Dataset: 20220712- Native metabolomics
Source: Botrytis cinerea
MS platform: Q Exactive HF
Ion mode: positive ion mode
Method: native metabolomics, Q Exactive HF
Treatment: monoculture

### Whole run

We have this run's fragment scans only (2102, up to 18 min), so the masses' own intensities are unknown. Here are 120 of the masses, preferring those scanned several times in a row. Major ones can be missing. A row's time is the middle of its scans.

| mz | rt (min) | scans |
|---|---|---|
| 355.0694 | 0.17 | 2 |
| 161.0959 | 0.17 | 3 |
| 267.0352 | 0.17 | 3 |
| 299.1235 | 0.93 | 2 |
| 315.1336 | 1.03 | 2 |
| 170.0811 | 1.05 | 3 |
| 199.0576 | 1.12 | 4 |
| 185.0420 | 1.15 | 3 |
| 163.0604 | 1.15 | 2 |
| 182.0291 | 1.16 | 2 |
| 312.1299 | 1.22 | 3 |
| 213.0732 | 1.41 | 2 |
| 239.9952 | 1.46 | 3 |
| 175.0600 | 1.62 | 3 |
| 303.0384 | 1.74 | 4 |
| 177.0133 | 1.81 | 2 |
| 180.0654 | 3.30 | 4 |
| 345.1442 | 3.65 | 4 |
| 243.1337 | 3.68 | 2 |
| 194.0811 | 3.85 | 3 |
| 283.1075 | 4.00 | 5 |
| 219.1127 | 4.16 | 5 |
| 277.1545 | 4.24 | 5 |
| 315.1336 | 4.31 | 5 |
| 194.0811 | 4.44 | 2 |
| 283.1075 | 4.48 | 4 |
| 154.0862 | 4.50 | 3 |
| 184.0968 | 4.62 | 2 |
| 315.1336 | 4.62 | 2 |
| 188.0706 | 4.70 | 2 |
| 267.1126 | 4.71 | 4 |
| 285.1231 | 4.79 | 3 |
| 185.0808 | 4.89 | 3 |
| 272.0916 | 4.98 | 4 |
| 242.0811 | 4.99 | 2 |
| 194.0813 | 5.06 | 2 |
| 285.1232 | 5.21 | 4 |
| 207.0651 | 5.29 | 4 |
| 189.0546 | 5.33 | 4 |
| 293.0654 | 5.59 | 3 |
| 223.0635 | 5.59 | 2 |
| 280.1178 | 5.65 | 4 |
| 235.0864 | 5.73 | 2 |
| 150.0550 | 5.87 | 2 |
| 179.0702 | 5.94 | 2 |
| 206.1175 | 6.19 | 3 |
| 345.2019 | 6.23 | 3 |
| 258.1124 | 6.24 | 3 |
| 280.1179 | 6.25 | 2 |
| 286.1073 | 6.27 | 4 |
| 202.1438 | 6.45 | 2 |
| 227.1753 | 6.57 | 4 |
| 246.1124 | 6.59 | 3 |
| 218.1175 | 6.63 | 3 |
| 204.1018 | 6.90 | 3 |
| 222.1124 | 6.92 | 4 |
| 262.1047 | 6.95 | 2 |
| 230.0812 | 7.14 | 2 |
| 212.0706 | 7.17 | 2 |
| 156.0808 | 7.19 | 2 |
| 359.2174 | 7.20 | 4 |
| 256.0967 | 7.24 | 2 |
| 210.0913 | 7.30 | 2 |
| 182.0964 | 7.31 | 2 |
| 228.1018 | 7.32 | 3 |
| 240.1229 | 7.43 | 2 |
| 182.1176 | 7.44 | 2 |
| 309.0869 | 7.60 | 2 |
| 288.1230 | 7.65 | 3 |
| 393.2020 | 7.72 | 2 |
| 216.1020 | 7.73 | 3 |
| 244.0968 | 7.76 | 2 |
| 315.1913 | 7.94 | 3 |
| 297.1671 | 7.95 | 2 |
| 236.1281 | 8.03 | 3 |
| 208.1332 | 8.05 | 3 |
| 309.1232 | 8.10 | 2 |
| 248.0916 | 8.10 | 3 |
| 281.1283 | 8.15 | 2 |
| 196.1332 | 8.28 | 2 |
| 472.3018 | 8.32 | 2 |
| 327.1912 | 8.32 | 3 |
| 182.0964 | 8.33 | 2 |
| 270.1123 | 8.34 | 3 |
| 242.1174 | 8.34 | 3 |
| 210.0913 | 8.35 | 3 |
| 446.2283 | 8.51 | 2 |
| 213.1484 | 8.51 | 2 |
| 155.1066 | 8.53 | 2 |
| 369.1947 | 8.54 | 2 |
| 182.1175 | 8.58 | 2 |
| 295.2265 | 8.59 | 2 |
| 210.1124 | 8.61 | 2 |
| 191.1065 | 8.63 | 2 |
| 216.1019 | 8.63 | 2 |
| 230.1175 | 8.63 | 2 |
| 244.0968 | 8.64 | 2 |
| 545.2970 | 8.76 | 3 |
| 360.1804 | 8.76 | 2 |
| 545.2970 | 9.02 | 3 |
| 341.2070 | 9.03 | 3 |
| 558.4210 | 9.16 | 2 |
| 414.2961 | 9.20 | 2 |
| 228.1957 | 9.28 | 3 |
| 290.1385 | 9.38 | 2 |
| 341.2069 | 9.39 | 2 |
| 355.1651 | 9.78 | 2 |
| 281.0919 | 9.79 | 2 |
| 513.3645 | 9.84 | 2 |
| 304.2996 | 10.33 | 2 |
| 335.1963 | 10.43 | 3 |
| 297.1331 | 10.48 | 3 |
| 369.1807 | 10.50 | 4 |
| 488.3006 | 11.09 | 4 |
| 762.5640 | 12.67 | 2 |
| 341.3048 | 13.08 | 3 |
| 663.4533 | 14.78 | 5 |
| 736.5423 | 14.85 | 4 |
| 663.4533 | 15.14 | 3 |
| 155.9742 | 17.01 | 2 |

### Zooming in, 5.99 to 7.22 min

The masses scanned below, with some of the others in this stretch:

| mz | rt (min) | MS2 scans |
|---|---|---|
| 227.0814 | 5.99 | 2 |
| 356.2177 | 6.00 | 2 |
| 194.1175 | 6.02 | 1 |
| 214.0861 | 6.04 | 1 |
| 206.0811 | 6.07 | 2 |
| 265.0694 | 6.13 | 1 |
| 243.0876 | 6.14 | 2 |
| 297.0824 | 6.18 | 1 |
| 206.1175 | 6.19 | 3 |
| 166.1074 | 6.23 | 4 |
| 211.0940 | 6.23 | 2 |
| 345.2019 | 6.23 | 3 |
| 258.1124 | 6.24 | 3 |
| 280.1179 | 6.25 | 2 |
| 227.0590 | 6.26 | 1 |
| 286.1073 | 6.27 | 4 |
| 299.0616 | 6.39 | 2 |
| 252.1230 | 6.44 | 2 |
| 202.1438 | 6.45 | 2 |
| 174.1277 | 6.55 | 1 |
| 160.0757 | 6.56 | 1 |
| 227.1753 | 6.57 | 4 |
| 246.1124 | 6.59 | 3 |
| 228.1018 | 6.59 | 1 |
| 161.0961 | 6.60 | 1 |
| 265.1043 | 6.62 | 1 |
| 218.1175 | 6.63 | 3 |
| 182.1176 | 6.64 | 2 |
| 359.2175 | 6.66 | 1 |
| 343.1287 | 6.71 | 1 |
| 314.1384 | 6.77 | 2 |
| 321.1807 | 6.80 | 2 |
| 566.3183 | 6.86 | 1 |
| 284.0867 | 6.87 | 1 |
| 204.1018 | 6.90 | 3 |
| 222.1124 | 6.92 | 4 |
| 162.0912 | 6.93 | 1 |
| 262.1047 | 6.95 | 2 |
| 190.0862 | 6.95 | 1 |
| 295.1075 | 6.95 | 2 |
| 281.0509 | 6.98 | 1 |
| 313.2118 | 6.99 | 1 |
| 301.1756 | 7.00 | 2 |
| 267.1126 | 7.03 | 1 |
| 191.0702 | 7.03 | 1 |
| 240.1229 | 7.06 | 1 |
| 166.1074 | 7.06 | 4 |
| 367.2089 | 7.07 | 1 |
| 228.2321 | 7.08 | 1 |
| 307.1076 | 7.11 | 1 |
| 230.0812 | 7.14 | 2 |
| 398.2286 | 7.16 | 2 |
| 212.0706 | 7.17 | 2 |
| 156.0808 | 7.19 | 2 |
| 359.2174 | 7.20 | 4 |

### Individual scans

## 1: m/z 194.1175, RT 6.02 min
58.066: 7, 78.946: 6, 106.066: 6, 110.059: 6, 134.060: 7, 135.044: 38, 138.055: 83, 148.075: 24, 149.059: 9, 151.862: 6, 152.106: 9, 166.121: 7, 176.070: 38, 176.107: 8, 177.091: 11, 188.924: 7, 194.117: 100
Ion C11H16NO2+, likely [M+H]+ of C11H15NO2; structure open. Confidence 0.73.
Annotated peaks:
  58.066: C3H8N+
  106.066: C7H8N+ (C4H8O2 lost)
  134.060: C8H8NO+ (C3H8O lost)
  135.044: C8H7O2+ (C3H9N lost)
  138.055: C7H8NO2+ (C4H8 lost)
  148.075: C9H10NO+ (C2H6O lost)
  149.059: C9H9O2+ (C2H7N lost)
  152.106: C9H14NO+ (C2H2O lost)
  176.107: C11H14NO+ (H2O lost)
  177.091: C11H13O2+ (NH3 lost)
  194.117: C11H16NO2+ precursor
Possible structures for C11H15NO2 [M+H]+ (probability):
  Butyl 4-aminobenzoate, CCCCOC(=O)c1ccc(N)cc1 6%
  Tert-butyl 3-aminobenzoate, CC(C)(C)OC(=O)c1cccc(N)c1 4%
  something else 90%

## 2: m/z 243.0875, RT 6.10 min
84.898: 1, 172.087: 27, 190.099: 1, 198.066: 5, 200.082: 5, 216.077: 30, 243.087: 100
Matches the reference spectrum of lumichrome. Formula C12H10N4O2, ion [M+H]+, structure Cc1cc2nc3nc(O)nc(O)c3nc2cc1C.
Annotated peaks:
  172.087: C10H10N3+ (C2HNO2 lost)
  198.066: C11H8N3O+ (CH3NO lost)
  200.082: C11H10N3O+ (HNCO lost)
  216.077: C11H10N3O2+ (HCN lost)
  243.087: C12H11N4O2+ precursor

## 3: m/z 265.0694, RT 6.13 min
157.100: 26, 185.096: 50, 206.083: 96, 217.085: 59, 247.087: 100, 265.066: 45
Elutes with scan 2, and the two masses fit one molecule, C12H10N4O2, as [M+H]+ there and [M+Na]+ here. So this ion is probably C12H10N4NaO2+.

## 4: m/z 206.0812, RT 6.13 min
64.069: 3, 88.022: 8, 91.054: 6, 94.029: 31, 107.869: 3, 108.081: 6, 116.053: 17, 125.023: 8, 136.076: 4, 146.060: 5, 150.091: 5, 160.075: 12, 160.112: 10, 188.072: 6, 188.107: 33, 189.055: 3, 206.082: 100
Best ion formula, uncertain: C11H12NO3+.

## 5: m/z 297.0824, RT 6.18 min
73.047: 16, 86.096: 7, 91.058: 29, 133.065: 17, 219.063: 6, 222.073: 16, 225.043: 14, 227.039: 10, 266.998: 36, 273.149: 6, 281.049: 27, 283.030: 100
Reads as iron adduct ion (FeC10H25O4S+). Confidence 0.68.

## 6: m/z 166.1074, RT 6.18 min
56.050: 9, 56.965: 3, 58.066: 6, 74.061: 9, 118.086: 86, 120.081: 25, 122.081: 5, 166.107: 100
[M+H]+ of C6H15NO4; best candidate, uncertain: 2-hydroxy-N,N-bis(2-hydroxyethyl)ethanamine oxide, [O-][N+](CCO)(CCO)CCO. Confidence 0.63. Likely class: Organonitrogen compounds.
Annotated peaks:
  56.050: C3H6N+
  58.066: C3H8N+
  74.061: C3H8NO+ (C3H8O3 lost)
  118.086: C5H12NO2+ (CH4O2 lost)
  122.081: C4H12NO3+ (C2H4O lost)
  166.107: C6H16NO4+ precursor
Possible structures for C6H15NO4 [M+H]+ (probability):
  2-hydroxy-N,N-bis(2-hydroxyethyl)ethanamine oxide, [O-][N+](CCO)(CCO)CCO 63%
  something else 37%

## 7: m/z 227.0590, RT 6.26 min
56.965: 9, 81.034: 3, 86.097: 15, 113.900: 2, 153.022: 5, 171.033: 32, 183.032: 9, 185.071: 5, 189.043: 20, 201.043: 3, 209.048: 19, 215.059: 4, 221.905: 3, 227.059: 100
Reads as metal adduct ion. Confidence 0.97.

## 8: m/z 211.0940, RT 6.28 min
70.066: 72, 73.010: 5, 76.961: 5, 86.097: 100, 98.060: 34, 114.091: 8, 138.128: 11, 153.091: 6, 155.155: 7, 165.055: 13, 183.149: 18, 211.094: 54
No formula scored well. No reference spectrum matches.

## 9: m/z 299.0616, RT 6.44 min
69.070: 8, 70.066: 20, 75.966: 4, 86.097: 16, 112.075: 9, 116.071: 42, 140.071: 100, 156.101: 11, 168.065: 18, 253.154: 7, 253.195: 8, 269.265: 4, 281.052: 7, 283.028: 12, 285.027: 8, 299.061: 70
Fragments with one fitting formula: 112.075 C6H10NO+, 86.097 C5H12N+. Often a marker: 86.097 (leucine or isoleucine immonium); isomers are possible. Ranked ion formulas (unconfirmed): C13H16ClN2O2S+, score 0.33. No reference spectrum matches.

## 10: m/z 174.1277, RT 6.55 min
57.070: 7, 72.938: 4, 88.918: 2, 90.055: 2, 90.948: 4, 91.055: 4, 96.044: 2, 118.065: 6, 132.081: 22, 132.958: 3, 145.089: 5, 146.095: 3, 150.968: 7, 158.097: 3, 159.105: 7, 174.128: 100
Likely 2,2,4-Trimethyl-1,2-dihydroquinoline, CC1=CC(C)(C)Nc2ccccc21 (C12H15N, [M+H]+). This scan alone may not settle the call. Confidence 0.77.
Annotated peaks:
  57.070: C4H9+
  91.055: C7H7+ (C5H9N lost)
  118.065: C8H8N+ (C4H8 lost)
  132.081: C9H10N+ (C3H6 lost)
  145.089: C10H11N+•
  158.097: C11H12N+ (CH4 lost)
  159.105: C11H13N+•
  174.128: C12H16N+ precursor
Possible structures for C12H15N [M+H]+ (probability):
  2,2,4-Trimethyl-1,2-dihydroquinoline, CC1=CC(C)(C)Nc2ccccc21 77%
  something else 23%

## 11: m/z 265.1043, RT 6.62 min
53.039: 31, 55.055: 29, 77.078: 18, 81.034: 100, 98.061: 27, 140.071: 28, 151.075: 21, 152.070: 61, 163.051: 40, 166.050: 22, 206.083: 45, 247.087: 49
Fragments with one fitting formula: 140.071 C7H10NO2+, 81.034 C5H5O+. No formula scored well. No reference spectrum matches.

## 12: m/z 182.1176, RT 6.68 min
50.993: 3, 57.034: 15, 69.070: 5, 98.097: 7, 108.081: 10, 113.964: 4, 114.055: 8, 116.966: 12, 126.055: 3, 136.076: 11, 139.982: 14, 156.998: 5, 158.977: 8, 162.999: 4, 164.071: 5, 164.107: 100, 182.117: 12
Ion C10H16NO2+, likely [M+H]+ of C10H15NO2; structure open. Confidence 0.72.
Annotated peaks:
  57.034: C3H5O+
  69.070: C5H9+
  98.097: C6H12N+ (C4H4O2 lost)
  108.081: C7H10N+ (C3H6O2 lost)
  114.055: C5H8NO2+ (C5H8 lost)
  136.076: C8H10NO+ (C2H6O lost)
  164.107: C10H14NO+ (H2O lost)
  182.117: C10H16NO2+ precursor
Possible structures for C10H15NO2 [M+H]+ (probability):
  Etilefrine, CCNCC(O)c1cccc(O)c1 14%
  something else 86%

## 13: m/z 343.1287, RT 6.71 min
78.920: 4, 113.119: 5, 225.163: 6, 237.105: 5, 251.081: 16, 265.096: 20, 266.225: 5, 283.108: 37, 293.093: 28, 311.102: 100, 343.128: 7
Ion C18H19N2O5+, likely [M+H]+ of C18H18N2O5; structure open. Confidence 0.89.
Annotated peaks:
  251.081: C15H11N2O2+ (C3H8O3 lost)
  283.108: C16H15N2O3+ (C2H4O2 lost)
  293.093: C17H13N2O3+
  311.102: C17H15N2O4+ (CH4O lost)
  343.128: C18H19N2O5+ precursor

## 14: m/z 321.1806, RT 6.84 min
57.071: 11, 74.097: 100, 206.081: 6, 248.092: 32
Ion C17H25N2O4+, likely [M+H]+ of C17H24N2O4; structure open. Confidence 0.84.
Annotated peaks:
  57.071: C4H9+
  74.097: C4H12N+
  206.081: C11H12NO3+
  248.092: C13H14NO4+ (C4H11N lost)

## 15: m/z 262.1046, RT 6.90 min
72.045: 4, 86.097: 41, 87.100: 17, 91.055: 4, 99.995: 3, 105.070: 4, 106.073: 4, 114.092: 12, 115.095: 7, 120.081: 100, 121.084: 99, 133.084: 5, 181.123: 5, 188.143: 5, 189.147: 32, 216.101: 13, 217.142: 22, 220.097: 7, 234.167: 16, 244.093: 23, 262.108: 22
Ion C12H17NNaO4+, likely [M+Na]+ of C12H17NO4; structure open.

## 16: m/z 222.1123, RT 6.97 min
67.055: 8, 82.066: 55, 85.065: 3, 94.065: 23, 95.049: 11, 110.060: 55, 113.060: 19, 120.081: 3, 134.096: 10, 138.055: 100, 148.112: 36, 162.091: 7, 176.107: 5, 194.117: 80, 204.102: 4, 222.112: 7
Ion C12H16NO3+, likely [M+H]+ of C12H15NO3; structure open. This scan alone may not settle the call. Confidence 0.75.
Annotated peaks:
  67.055: C5H7+
  82.066: C5H8N+
  94.065: C6H8N+
  95.049: C6H7O+
  110.060: C6H8NO+
  113.060: C6H9O2+
  134.096: C9H12N+ (C3H4O3 lost)
  138.055: C7H8NO2+ (C5H8O lost)
  148.112: C10H14N+ (C2H2O3 lost)
  162.091: C10H12NO+ (C2H4O2 lost)
  176.107: C11H14NO+ (CH2O2 lost)
  194.117: C11H16NO2+ (CO lost)
  222.112: C12H16NO3+ precursor
Possible structures for C12H15NO3 [M+H]+ (probability):
  CCC(C)C1C(=O)OCc2ccc(C=O)n21 37%
  Cc1ccc(C=O)n1C1C(=O)OC(C)C1C (in silico) 3%
  something else 60%

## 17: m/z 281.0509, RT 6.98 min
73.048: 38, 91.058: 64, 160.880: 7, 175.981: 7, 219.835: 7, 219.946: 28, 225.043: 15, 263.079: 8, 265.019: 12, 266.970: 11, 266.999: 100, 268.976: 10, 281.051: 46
Reads as siloxane background ion. Confidence 0.95.

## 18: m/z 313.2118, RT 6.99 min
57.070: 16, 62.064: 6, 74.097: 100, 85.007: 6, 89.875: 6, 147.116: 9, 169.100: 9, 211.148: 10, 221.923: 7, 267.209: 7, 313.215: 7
Best ion formula, uncertain: C16H29N2O4+. Confidence 0.51.
Annotated peaks:
  57.070: C4H9+
  74.097: C4H12N+
  147.116: C11H15+
  313.215: C16H29N2O4+ precursor

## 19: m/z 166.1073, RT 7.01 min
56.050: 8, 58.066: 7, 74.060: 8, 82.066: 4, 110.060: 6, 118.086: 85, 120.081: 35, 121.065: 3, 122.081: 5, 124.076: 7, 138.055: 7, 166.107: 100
[M+H]+ of C6H15NO4; best candidate, uncertain: 2-hydroxy-N,N-bis(2-hydroxyethyl)ethanamine oxide, [O-][N+](CCO)(CCO)CCO. Confidence 0.61. Likely class: Organonitrogen compounds.
Annotated peaks:
  56.050: C3H6N+
  58.066: C3H8N+
  74.060: C3H8NO+ (C3H8O3 lost)
  82.066: C5H8N+
  118.086: C5H12NO2+ (CH4O2 lost)
  122.081: C4H12NO3+ (C2H4O lost)
  166.107: C6H16NO4+ precursor
Possible structures for C6H15NO4 [M+H]+ (probability):
  2-hydroxy-N,N-bis(2-hydroxyethyl)ethanamine oxide, [O-][N+](CCO)(CCO)CCO 61%
  something else 39%

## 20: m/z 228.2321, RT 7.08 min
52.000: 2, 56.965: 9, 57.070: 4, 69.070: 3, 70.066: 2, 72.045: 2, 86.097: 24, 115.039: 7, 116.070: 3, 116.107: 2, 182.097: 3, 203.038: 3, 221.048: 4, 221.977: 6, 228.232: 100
Ion C14H30NO+, likely [M+H]+ of C14H29NO; structure open.

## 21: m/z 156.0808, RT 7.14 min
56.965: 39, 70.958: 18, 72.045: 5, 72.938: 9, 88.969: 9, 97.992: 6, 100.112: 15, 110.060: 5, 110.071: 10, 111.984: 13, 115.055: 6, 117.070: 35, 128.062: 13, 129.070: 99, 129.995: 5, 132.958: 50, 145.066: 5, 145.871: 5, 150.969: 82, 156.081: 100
Best ion formula, uncertain: C11H10N+.

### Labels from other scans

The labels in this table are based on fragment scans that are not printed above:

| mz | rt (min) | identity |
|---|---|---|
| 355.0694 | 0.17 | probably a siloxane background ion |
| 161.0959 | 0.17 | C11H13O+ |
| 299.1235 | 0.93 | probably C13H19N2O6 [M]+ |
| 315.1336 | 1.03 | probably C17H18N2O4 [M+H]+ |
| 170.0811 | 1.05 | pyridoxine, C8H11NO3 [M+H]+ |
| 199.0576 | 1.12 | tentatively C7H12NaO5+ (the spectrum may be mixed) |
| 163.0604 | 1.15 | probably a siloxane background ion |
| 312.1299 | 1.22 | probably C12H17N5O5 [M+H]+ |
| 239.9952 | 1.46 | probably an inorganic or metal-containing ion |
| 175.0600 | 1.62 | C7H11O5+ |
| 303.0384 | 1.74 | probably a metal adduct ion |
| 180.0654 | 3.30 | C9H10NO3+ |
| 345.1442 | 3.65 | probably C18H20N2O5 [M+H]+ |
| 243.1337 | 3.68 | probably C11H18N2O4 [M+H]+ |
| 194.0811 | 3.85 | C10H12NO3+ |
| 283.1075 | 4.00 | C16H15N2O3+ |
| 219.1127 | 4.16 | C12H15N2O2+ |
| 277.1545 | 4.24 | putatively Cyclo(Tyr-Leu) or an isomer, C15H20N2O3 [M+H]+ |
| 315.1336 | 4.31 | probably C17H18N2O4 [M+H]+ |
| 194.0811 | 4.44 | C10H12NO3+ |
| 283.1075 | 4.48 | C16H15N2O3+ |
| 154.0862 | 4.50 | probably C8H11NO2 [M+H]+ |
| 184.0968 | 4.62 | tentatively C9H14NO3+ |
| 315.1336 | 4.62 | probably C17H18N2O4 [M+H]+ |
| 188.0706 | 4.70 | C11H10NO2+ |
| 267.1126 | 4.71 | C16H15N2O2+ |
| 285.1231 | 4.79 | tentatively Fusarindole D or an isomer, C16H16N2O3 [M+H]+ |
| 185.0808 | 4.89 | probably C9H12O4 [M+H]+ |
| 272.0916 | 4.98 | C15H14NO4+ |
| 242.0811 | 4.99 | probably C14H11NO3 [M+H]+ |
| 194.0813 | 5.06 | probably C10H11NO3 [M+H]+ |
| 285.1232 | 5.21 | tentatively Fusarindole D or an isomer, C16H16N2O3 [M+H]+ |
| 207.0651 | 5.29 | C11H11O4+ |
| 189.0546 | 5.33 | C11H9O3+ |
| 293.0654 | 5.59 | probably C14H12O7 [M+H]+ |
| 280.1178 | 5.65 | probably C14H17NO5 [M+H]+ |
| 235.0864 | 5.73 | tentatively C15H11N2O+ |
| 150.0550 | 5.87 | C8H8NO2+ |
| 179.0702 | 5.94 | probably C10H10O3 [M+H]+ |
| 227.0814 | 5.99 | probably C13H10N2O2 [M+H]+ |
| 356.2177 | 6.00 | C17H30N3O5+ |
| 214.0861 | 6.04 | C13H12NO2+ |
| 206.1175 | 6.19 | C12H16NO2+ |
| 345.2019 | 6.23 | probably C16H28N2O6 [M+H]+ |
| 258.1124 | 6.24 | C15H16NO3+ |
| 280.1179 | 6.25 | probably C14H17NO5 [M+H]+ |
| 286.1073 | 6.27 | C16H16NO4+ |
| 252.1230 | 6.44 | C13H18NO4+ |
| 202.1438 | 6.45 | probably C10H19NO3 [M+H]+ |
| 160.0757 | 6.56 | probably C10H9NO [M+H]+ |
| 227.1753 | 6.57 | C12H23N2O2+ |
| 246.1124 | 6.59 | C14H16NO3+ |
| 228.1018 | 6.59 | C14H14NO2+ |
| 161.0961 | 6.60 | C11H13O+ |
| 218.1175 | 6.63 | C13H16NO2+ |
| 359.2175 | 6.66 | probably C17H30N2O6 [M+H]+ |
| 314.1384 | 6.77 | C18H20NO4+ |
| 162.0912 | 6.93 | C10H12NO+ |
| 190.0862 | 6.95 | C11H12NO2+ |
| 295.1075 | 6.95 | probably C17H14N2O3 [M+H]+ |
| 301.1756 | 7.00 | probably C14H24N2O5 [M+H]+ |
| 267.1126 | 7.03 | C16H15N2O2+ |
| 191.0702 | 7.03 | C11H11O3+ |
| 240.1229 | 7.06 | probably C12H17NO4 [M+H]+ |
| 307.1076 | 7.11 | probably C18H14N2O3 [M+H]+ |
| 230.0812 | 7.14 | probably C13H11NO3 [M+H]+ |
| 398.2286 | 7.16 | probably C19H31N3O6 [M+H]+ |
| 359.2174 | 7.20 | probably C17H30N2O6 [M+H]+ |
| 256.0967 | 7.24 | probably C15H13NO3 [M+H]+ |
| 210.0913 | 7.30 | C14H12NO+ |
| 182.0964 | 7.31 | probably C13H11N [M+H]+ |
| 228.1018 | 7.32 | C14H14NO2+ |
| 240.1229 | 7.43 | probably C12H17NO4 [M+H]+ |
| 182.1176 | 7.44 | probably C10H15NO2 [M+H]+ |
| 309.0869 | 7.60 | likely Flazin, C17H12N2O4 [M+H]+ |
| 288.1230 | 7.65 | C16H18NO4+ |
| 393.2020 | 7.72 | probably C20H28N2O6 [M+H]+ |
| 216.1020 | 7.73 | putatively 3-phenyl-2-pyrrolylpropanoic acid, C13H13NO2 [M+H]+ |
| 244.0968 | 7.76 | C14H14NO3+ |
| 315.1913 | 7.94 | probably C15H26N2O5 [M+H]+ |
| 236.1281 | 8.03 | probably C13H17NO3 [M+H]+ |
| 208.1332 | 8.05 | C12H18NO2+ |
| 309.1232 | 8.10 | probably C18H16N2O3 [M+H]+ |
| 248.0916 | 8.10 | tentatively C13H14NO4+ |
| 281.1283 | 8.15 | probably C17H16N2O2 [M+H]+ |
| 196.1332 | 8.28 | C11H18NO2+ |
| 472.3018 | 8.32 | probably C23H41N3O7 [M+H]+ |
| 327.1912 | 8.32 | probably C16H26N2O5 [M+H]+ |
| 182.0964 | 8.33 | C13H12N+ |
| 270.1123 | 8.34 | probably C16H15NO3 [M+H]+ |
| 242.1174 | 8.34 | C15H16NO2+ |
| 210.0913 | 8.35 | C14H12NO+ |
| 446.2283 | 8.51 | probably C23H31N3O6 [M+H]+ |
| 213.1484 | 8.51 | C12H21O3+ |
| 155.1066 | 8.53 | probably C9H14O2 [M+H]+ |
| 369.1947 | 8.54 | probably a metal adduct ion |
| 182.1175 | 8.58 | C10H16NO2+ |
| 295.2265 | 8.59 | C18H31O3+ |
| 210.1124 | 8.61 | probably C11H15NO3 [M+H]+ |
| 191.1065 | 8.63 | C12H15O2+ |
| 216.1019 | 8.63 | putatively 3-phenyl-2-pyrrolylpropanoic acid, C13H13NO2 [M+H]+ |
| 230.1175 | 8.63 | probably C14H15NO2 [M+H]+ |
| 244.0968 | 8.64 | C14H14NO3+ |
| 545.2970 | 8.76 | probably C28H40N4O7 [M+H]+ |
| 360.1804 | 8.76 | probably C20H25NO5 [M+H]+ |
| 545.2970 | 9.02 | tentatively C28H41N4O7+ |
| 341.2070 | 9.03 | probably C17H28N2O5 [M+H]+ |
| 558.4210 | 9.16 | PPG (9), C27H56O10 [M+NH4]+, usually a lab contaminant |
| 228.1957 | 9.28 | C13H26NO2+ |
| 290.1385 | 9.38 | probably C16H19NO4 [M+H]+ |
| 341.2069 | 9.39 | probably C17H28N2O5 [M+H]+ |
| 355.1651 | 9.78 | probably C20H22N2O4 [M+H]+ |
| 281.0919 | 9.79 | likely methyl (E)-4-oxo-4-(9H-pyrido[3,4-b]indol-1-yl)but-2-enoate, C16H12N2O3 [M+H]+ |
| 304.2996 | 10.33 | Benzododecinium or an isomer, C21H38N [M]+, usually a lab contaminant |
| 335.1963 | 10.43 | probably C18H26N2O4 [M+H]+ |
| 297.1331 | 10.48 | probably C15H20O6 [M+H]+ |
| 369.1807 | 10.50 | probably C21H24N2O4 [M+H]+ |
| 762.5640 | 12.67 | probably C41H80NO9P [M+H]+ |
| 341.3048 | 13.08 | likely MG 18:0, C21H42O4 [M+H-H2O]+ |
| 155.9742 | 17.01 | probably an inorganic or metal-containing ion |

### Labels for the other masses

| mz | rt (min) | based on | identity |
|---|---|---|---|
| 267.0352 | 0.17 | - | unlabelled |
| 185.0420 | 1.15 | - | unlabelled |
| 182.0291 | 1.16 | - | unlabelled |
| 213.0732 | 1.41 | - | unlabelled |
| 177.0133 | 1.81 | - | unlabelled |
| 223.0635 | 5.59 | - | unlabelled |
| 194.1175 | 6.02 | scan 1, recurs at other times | probably C11H15NO2 [M+H]+ (perhaps background, or a peak's tail) |
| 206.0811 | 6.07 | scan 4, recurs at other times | tentatively C11H12NO3+ (perhaps background, or a peak's tail) |
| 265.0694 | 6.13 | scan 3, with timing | probably [M+Na]+ of the molecule that gives 243.0876 (putatively lumichrome) |
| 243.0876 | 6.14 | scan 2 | putatively lumichrome, C12H10N4O2 [M+H]+ |
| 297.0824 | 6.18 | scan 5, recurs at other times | probably an iron adduct ion (perhaps background, or a peak's tail) |
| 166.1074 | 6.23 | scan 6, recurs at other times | tentatively 2-hydroxy-N,N-bis(2-hydroxyethyl)ethanamine oxide, C6H15NO4 [M+H]+, usually a lab contaminant (perhaps background, or a peak's tail) |
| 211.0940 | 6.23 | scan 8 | unlabelled |
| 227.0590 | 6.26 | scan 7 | probably a metal adduct ion |
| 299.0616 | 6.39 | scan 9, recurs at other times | unlabelled (perhaps background, or a peak's tail) |
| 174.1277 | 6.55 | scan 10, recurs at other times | likely 2,2,4-Trimethyl-1,2-dihydroquinoline, C12H15N [M+H]+, usually a lab contaminant (perhaps background, or a peak's tail) |
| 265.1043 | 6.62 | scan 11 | unlabelled |
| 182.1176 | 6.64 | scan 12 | probably C10H15NO2 [M+H]+ |
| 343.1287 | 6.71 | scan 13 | probably C18H18N2O5 [M+H]+ |
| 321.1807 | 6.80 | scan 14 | probably C17H24N2O4 [M+H]+ |
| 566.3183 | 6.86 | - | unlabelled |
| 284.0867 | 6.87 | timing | probably [M+2Na-H]+ of the molecule that gives 262.1047 (C12H17NO4) |
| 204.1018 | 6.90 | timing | probably [M+H-H2O]+ of the molecule that gives 222.1124 (C12H15NO3) |
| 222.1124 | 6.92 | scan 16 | probably C12H15NO3 [M+H]+ |
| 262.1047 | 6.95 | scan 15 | probably C12H17NO4 [M+Na]+ |
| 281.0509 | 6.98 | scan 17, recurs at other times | probably a siloxane background ion (perhaps background, or a peak's tail) |
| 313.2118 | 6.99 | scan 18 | tentatively C16H29N2O4+ |
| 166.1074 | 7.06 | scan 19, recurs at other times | tentatively 2-hydroxy-N,N-bis(2-hydroxyethyl)ethanamine oxide, C6H15NO4 [M+H]+, usually a lab contaminant (perhaps background, or a peak's tail) |
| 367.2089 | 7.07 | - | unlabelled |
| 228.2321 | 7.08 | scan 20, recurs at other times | probably C14H29NO [M+H]+ (perhaps background, or a peak's tail) |
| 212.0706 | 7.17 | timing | probably [M+H-H2O]+ of the molecule that gives 230.0812 (C13H11NO3) |
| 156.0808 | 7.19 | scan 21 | tentatively C11H10N+ |
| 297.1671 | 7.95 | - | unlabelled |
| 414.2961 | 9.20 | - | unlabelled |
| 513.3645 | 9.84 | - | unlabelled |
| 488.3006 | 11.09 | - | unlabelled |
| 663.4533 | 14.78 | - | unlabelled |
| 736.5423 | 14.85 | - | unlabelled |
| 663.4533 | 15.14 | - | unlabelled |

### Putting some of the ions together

- At 6.14 min, 2 masses probably come from one molecule, putatively lumichrome (C12H10N4O2): 243.0876 [M+H]+ and 265.0694 [M+Na]+.
- At 6.92 min, 2 masses probably come from one molecule, C12H15NO3: 222.1124 [M+H]+ and 204.1018 [M+H-H2O]+.
- At 6.95 min, 2 masses probably come from one molecule, C12H17NO4: 262.1047 [M+Na]+ and 284.0867 [M+2Na-H]+.
- At 7.14 min, 2 masses probably come from one molecule, C13H11NO3: 230.0812 [M+H]+ and 212.0706 [M+H-H2O]+.